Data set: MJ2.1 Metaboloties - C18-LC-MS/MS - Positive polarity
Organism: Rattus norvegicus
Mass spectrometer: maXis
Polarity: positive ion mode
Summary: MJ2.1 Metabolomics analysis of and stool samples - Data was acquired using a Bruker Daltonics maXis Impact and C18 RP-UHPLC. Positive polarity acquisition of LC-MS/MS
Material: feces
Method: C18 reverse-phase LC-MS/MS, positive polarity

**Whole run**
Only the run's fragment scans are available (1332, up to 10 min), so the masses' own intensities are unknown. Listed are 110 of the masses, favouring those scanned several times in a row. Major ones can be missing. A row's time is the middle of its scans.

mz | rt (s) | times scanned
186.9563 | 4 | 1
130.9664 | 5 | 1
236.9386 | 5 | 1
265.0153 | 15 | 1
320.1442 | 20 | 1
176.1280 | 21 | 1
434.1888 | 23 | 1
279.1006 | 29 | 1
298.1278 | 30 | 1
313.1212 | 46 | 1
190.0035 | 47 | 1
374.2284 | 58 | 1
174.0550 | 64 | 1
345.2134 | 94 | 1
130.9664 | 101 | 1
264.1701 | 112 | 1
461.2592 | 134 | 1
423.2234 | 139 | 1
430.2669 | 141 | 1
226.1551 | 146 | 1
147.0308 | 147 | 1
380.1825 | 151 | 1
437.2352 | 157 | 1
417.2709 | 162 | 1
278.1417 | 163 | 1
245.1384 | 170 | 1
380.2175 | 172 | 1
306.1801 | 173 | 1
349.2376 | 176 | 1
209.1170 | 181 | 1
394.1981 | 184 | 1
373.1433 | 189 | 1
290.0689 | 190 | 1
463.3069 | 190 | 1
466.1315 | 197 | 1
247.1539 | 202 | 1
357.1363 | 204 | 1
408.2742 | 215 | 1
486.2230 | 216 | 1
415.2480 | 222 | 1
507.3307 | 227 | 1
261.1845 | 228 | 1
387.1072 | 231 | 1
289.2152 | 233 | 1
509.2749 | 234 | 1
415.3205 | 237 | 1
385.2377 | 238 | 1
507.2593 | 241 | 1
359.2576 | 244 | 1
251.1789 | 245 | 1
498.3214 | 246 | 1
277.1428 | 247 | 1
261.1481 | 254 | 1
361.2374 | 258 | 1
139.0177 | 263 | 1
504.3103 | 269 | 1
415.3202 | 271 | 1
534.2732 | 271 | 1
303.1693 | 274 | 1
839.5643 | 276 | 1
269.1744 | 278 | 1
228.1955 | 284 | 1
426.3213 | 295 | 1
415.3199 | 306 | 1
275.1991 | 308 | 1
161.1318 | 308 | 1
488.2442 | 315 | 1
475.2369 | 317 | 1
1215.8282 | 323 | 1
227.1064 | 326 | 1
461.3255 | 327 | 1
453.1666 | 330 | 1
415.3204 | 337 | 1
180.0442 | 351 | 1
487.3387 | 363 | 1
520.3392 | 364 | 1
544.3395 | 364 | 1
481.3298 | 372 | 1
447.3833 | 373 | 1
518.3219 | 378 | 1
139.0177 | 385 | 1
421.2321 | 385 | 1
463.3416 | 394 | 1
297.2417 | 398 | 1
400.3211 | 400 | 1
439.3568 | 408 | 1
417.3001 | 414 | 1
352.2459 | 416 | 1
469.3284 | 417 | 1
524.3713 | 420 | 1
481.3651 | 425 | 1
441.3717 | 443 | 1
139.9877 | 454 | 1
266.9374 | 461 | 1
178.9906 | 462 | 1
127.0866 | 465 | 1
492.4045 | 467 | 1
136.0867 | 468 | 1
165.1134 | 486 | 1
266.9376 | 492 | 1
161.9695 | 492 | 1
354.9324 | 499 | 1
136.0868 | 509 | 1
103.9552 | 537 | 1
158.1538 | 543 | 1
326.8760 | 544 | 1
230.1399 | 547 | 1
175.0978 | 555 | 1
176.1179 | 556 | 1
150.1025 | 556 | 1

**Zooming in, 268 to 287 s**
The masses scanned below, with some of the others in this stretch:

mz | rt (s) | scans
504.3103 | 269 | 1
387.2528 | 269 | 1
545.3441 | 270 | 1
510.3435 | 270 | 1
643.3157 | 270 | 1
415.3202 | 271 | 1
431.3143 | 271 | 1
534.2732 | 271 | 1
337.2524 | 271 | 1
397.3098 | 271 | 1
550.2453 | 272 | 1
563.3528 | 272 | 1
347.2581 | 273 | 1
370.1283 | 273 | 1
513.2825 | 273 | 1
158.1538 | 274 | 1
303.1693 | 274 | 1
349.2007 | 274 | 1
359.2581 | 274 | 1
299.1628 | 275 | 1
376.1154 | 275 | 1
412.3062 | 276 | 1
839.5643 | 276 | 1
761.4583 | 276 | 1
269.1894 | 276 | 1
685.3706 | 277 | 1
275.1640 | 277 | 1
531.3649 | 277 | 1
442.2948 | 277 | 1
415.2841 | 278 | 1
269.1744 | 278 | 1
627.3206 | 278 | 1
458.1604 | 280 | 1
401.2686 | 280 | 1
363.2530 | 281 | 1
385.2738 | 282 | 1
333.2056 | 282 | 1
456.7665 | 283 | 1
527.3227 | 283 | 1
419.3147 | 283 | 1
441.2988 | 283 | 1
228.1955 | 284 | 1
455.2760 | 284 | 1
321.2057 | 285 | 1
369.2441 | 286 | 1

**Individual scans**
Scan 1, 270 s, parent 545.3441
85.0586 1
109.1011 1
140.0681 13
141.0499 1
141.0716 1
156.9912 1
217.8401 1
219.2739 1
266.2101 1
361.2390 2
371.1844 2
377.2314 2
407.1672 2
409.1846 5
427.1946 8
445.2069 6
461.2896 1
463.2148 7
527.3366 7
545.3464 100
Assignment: Tentative composition C30H50NaO7+.

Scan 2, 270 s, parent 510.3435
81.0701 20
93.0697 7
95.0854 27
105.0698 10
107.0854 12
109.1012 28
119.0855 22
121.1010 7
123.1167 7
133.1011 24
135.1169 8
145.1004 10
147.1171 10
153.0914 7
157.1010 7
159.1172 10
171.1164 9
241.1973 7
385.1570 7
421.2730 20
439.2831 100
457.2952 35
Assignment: Likely formula C28H44O7 ([M+NH4]+, ion C28H48NO7+). Likely class: Steroids and steroid derivatives.
Fragment ions: 457.2952 C28H41O5+; 439.2831 C28H39O4+; 421.2730 C28H37O3+; 171.1164 C13H15+; 159.1172 C12H15+; 157.1010 C12H13+; 153.0914 C9H13O2+; 147.1171 C11H15+; 145.1004 C11H13+; 135.1169 C10H15+; 133.1011 C10H13+; 123.1167 C9H15+; 121.1010 C9H13+; 119.0855 C9H11+; 109.1012 C8H13+; 107.0854 C8H11+; 105.0698 C8H9+; 95.0854 C7H11+; 93.0697 C7H9+; 81.0701 C6H9+

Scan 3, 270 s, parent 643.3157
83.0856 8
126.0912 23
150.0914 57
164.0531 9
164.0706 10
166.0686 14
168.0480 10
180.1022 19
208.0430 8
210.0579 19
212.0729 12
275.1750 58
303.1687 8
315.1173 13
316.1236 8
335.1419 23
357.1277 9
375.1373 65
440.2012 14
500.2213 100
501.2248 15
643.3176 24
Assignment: Likely formula C33H46N4O7S ([M+H]+, ion C33H47N4O7S+).
Fragment ions: 643.3176 C33H47N4O7S+ (precursor); 500.2213 C26H34N3O5S+; 440.2012 C24H30N3O3S+; 375.1373 C19H23N2O4S+; 357.1277 C19H21N2O3S+; 303.1687 C17H23N2O3+; 275.1750 C16H23N2O2+; 210.0579 C10H12NO2S+; 208.0430 C10H10NO2S+; 180.1022 C10H14NO2+; 168.0480 C8H10NOS+; 166.0686 C9H12NS+; 164.0706 C9H10NO2+; 164.0531 C9H10NS+; 150.0914 C9H12NO+; 126.0912 C7H12NO+; 83.0856 C6H11+

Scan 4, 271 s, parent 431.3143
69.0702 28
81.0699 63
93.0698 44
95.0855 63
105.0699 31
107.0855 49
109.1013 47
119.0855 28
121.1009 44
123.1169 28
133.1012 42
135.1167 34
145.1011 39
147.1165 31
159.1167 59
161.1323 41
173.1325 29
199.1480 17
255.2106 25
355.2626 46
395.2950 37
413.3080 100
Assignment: Composition C27H43O4+; not identified further. Likely class: Steroids and steroid derivatives.
Fragment ions: 395.2950 C27H39O2+; 355.2626 C24H35O2+; 255.2106 C19H27+; 199.1480 C15H19+; 173.1325 C13H17+; 161.1323 C12H17+; 159.1167 C12H15+; 147.1165 C11H15+; 145.1011 C11H13+; 135.1167 C10H15+; 133.1012 C10H13+; 123.1169 C9H15+; 121.1009 C9H13+; 119.0855 C9H11+; 109.1013 C8H13+; 107.0855 C8H11+; 105.0699 C8H9+; 95.0855 C7H11+; 93.0698 C7H9+; 81.0699 C6H9+; 69.0702 C5H9+

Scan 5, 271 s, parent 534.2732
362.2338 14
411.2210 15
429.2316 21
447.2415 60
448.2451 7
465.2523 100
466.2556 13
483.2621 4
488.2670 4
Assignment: Formula candidates: C25H44NO9S+, score 0.44.

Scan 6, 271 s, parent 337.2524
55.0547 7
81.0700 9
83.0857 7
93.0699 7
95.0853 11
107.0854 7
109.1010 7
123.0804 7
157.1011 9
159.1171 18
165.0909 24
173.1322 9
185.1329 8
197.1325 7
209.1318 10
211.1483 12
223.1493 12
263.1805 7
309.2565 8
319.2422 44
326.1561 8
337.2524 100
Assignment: Tentative composition C24H33O+.
Fragment ions: 337.2524 C24H33O+ (precursor); 319.2422 C24H31+; 309.2565 C23H33+; 263.1805 C20H23+; 223.1493 C17H19+; 211.1483 C16H19+; 209.1318 C16H17+; 197.1325 C15H17+; 185.1329 C14H17+; 173.1322 C13H17+; 159.1171 C12H15+; 157.1011 C12H13+; 123.0804 C8H11O+; 109.1010 C8H13+; 107.0854 C8H11+; 95.0853 C7H11+; 93.0699 C7H9+; 83.0857 C6H11+; 81.0700 C6H9+; 55.0547 C4H7+

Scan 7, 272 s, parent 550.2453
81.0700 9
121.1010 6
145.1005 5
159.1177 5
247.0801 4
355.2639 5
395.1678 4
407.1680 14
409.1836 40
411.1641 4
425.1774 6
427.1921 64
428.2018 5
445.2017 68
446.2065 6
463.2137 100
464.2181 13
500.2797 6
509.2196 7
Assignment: Formula candidates: C28H40NO8S+, score 0.45. Fragments with one fitting formula: 159.1177 C12H15+, 121.1010 C9H13+, 81.0700 C6H9+.

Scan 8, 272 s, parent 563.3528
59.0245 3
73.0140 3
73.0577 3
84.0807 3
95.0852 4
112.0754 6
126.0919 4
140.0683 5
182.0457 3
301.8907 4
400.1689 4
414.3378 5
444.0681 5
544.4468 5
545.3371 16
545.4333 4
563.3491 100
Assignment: Fragments with one fitting formula: 126.0919 C7H12NO+, 95.0852 C7H11+, 84.0807 C5H10N+. Commonly read as 84.0807 (lysine or pipecolate immonium), though other structures fit.

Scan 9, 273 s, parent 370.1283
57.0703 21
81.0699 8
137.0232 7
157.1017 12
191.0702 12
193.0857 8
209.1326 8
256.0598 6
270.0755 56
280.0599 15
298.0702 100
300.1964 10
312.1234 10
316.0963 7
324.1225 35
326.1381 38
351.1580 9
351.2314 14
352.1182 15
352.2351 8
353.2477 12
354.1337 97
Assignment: Tentative composition C20H20NO6+.
Fragment ions: 352.1182 C20H18NO5+; 326.1381 C19H20NO4+; 324.1225 C19H18NO4+; 316.0963 C20H14NO3+; 312.1234 C18H18NO4+; 298.0702 C16H12NO5+; 280.0599 C16H10NO4+; 270.0755 C15H12NO4+; 256.0598 C14H10NO4+; 209.1326 C16H17+; 193.0857 C11H13O3+; 191.0702 C11H11O3+; 157.1017 C12H13+; 137.0232 C7H5O3+; 81.0699 C6H9+; 57.0703 C4H9+

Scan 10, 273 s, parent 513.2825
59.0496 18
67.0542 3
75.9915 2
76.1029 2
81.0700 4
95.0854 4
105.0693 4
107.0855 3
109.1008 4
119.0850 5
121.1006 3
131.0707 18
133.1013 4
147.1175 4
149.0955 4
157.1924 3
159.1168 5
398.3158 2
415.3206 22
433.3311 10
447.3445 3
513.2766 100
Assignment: Fragments with one fitting formula: 159.1168 C12H15+, 147.1175 C11H15+, 133.1013 C10H13+, 131.0707 C6H11O3+, 121.1006 C9H13+, 119.0850 C9H11+, 109.1008 C8H13+, 107.0855 C8H11+, 105.0693 C8H9+, 95.0854 C7H11+, 81.0700 C6H9+, 67.0542 C5H7+, 59.0496 C3H7O+.

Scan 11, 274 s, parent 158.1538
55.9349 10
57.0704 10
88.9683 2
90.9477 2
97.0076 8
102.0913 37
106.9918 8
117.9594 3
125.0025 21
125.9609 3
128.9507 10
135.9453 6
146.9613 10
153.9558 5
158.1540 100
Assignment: Likely formula C9H19NO ([M+H]+, ion C9H20NO+).

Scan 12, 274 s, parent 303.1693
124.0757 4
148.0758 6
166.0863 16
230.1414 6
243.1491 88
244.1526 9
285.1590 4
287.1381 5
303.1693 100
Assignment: Tentatively CCC1=C(C)C(=O)NC1=Cc1[nH]c(C)c(CCC(=O)O)c1C or a related isomer (C17H22N2O3, [M+H]+). Likely class: Tetrapyrroles and derivatives.
Ranked candidates for C17H22N2O3 [M+H]+: CCC1=C(C)C(=O)NC1=Cc1[nH]c(C)c(CCC(=O)O)c1C, p=0.20; CCC1=C(CC)C(=Cc2[nH]cc(CCC(=O)O)c2C)NC1=O, p=0.04; CCC1=C(C)C(=O)NC1=Cc1cc(C)c(CCCC(=O)O)[nH]1, p=0.03; something else, p=0.73
Fragment ions: 303.1693 C17H23N2O3+ (precursor); 287.1381 C16H19N2O3+; 285.1590 C17H21N2O2+; 243.1491 C15H19N2O+; 166.0863 C9H12NO2+; 148.0758 C9H10NO+; 124.0757 C7H10NO+

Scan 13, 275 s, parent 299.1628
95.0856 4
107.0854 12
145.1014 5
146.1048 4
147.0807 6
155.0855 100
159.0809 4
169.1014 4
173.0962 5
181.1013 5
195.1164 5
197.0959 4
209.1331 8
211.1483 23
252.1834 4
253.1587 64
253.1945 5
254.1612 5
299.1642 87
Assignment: Composition C19H23O3+; not identified further.
Ranked candidates for C19H22O3 [M+H]+: CC(=O)c1ccc2c(c1)C1C(=O)OCC3(C)CCCC2(C)C13, p=0.07; CC(C)c1ccc2c(c1)C(=O)CC1C3(C)CCCC21OC3=O, p=0.04; something else, p=0.89
Fragment ions: 299.1642 C19H23O3+ (precursor); 253.1587 C18H21O+; 211.1483 C16H19+; 209.1331 C16H17+; 197.0959 C14H13O+; 195.1164 C15H15+; 181.1013 C14H13+; 173.0962 C12H13O+; 169.1014 C13H13+; 159.0809 C11H11O+; 155.0855 C12H11+; 147.0807 C10H11O+; 145.1014 C11H13+; 107.0854 C8H11+; 95.0856 C7H11+

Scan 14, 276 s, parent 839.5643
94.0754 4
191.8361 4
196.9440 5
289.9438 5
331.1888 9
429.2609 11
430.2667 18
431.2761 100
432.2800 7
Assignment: Composition C48H80NaO10+; not identified further. Likely class: Steroids and steroid derivatives.
Fragment ions: 431.2761 C24H40NaO5+; 429.2609 C24H38NaO5+

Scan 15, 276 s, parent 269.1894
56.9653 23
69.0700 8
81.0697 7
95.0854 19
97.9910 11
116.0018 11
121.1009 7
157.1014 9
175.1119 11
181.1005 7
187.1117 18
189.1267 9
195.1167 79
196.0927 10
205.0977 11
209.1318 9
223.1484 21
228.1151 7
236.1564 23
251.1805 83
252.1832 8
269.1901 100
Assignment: Composition C19H25O+; not identified further.
Fragment ions: 269.1901 C19H25O+ (precursor); 251.1805 C19H23+; 236.1564 C18H20+•; 223.1484 C17H19+; 209.1318 C16H17+; 195.1167 C15H15+; 189.1267 C13H17O+; 187.1117 C13H15O+; 181.1005 C14H13+; 175.1119 C12H15O+; 157.1014 C12H13+; 121.1009 C9H13+; 95.0854 C7H11+; 81.0697 C6H9+; 69.0700 C5H9+

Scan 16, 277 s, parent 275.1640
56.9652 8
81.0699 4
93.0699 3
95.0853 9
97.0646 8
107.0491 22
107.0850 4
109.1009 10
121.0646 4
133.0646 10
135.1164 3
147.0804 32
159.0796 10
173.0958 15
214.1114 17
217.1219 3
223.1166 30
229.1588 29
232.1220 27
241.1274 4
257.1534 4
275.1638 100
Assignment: Likely formula C17H22O3 ([M+H]+, ion C17H23O3+).
Ranked candidates for C17H22O3 [M+H]+: Podocarpic acid, CC1(C(=O)O)CCCC2(C)c3cc(O)ccc3CCC12, p=0.45; 13-Hydroxy-8,11,13-podocarpatrien-18-oic acid, CC1(C(=O)O)CCCC2(C)c3ccc(O)cc3CCC12, p=0.13; CC12CCC(=O)C=C1CCC1C2=CCCC1(C)C(=O)O, p=0.05; something else, p=0.37
Fragment ions: 275.1638 C17H23O3+ (precursor); 257.1534 C17H21O2+; 229.1588 C16H21O+; 217.1219 C14H17O2+; 173.0958 C12H13O+; 159.0796 C11H11O+; 147.0804 C10H11O+; 135.1164 C10H15+; 133.0646 C9H9O+; 121.0646 C8H9O+; 109.1009 C8H13+; 107.0850 C8H11+; 107.0491 C7H7O+; 97.0646 C6H9O+; 95.0853 C7H11+; 93.0699 C7H9+; 81.0699 C6H9+

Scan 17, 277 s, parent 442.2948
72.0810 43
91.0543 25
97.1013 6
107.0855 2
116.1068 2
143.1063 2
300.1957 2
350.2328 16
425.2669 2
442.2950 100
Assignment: Tentative composition C27H40NO4+.
Ranked candidates for C27H40NO4 [M]+: CC(C)(CC(C)(C)c1ccc(OCCOCC[N+](C)(C)Cc2ccccc2)cc1)C(=O)O (in silico), p=0.12; something else, p=0.88
Fragment ions: 442.2950 C27H40NO4+ (precursor); 425.2669 C27H37O4+; 350.2328 C20H32NO4+; 300.1957 C19H26NO2+; 143.1063 C8H15O2+; 116.1068 C6H14NO+; 107.0855 C8H11+; 97.1013 C7H13+; 91.0543 C7H7+; 72.0810 C4H10N+

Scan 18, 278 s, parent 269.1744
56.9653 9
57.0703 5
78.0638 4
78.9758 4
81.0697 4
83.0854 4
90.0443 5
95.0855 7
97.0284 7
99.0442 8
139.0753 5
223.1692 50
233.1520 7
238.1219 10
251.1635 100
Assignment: Likely formula C15H24O4 ([M+H]+, ion C15H25O4+).
Fragment ions: 251.1635 C15H23O3+; 223.1692 C14H23O2+; 139.0753 C8H11O2+; 99.0442 C5H7O2+; 97.0284 C5H5O2+; 95.0855 C7H11+; 83.0854 C6H11+; 81.0697 C6H9+; 57.0703 C4H9+

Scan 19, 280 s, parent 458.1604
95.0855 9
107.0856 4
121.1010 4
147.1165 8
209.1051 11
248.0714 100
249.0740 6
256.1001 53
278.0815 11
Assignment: Formula candidates: C19H28N3O8S+, score 0.15. Fragments with one fitting formula: 147.1165 C11H15+, 95.0855 C7H11+.

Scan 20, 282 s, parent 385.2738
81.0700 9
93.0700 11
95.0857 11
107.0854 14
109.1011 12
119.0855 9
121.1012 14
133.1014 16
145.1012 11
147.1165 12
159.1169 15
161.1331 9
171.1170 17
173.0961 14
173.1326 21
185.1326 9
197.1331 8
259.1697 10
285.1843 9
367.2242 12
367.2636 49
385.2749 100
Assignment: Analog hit: 1beta,3alpha,7alpha-Trihydroxy-5beta-cholan-24-oic Acid | CC(CCC(=O)O)C1CCC2C3C(O)CC4CC(O)CC(O)C4(C)C3CCC12C | [M+H-2H2O]+ | delta +12.0000 | +C. Ion formula C25H37O3+. The link is tentative.
Fragment ions: 385.2749 C25H37O3+ (precursor); 367.2636 C25H35O2+; 285.1843 C19H25O2+; 259.1697 C17H23O2+; 197.1331 C15H17+; 185.1326 C14H17+; 173.1326 C13H17+; 171.1170 C13H15+; 161.1331 C12H17+; 159.1169 C12H15+; 147.1165 C11H15+; 145.1012 C11H13+; 133.1014 C10H13+; 121.1012 C9H13+; 119.0855 C9H11+; 109.1011 C8H13+; 107.0854 C8H11+; 95.0857 C7H11+

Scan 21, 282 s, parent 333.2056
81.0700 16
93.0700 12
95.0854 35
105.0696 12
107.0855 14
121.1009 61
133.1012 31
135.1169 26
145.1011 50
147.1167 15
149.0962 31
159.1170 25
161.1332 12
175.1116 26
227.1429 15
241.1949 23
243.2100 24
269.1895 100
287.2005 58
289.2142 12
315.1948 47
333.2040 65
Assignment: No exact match. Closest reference: 12,15-dihydroxy-7-methyl-8-oxabicyclo[11.3.0]hexadeca-2,10-dien-9-one, CC1CCCC=CC2CC(O)CC2C(O)C=CC(=O)O1 ([M+H-H2O]+ 263.1642), shifted by +70.0419 (+C4H6O). Ion formula C20H29O4+. Treat the relationship as a lead only.
Fragment ions: 333.2040 C20H29O4+ (precursor); 315.1948 C20H27O3+; 287.2005 C19H27O2+; 269.1895 C19H25O+; 227.1429 C16H19O+; 175.1116 C12H15O+; 161.1332 C12H17+; 159.1170 C12H15+; 149.0962 C10H13O+; 147.1167 C11H15+; 145.1011 C11H13+; 135.1169 C10H15+; 133.1012 C10H13+; 121.1009 C9H13+; 107.0855 C8H11+; 105.0696 C8H9+; 95.0854 C7H11+; 93.0700 C7H9+; 81.0700 C6H9+

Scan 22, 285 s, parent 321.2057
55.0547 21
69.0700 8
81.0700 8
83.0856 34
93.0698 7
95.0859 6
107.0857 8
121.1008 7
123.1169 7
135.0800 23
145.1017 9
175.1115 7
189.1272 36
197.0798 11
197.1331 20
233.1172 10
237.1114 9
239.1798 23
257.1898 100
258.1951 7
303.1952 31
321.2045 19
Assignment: Likely formula C19H28O4 ([M+H]+, ion C19H29O4+).
Ranked candidates for C19H28O4 [M+H]+: CC1(C(=O)O)CCCC2(C)C1CC(=O)C13CC(O)C(CCC12)C3, p=0.06; CC1(C(=O)O)CCCC2(C)C3CC4(O)CCC3(CCC12)CC4=O, p=0.04; CC1(C(=O)O)CCCC2(C)C3CCC4(O)CC3(CCC12)CC4=O, p=0.03; something else, p=0.87
Fragment ions: 321.2045 C19H29O4+ (precursor); 303.1952 C19H27O3+; 257.1898 C18H25O+; 239.1798 C18H23+; 237.1114 C13H17O4+; 233.1172 C14H17O3+; 197.0798 C10H13O4+; 189.1272 C13H17O+; 175.1115 C12H15O+; 145.1017 C11H13+; 135.0800 C9H11O+; 123.1169 C9H15+; 121.1008 C9H13+; 107.0857 C8H11+; 95.0859 C7H11+; 93.0698 C7H9+; 83.0856 C6H11+; 81.0700 C6H9+; 69.0700 C5H9+; 55.0547 C4H7+

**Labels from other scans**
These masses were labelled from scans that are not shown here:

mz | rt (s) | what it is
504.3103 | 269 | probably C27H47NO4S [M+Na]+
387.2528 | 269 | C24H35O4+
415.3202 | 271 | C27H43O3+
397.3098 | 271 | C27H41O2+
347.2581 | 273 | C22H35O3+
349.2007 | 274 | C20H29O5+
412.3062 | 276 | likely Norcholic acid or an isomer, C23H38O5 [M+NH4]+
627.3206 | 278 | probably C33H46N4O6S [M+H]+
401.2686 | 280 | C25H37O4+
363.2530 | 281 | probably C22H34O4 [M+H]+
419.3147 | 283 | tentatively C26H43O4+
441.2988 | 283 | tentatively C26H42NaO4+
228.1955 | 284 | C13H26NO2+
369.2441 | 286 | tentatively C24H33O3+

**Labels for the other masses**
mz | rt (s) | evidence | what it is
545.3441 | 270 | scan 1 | tentatively C30H50NaO7+
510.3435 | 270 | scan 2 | probably C28H44O7 [M+NH4]+
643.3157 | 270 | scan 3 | probably C33H46N4O7S [M+H]+
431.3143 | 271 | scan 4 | C27H43O4+
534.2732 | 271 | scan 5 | unassigned
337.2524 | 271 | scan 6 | tentatively C24H33O+
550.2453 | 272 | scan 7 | unassigned
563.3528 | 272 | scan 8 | unassigned
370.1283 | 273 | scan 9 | tentatively C20H20NO6+
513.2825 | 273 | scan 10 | unassigned
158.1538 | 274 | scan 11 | probably C9H19NO [M+H]+
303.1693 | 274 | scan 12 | tentatively CCC1=C(C)C(=O)NC1=Cc1[nH]c(C)c(CCC(=O)O)c1C or an isomer, C17H22N2O3 [M+H]+
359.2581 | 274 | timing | probably [M+H-2H2O]+ of the molecule that gives 412.3062 (likely Norcholic acid or an isomer)
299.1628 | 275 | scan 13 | C19H23O3+
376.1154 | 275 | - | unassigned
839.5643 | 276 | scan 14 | C48H80NaO10+
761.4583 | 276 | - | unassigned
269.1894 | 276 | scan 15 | C19H25O+
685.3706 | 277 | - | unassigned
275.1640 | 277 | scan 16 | probably C17H22O3 [M+H]+
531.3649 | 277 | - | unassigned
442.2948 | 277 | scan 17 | tentatively C27H40NO4+
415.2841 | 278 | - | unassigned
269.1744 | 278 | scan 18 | probably C15H24O4 [M+H]+
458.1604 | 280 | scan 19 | unassigned
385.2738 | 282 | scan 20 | C25H37O3+
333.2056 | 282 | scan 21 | C20H29O4+
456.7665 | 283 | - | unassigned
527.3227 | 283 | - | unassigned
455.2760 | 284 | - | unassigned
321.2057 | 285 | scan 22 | probably C19H28O4 [M+H]+

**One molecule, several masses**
- At 276 s, 2 masses probably come from one molecule, likely Norcholic acid or an isomer (C23H38O5): 412.3062 [M+NH4]+ and 359.2581 [M+H-2H2O]+.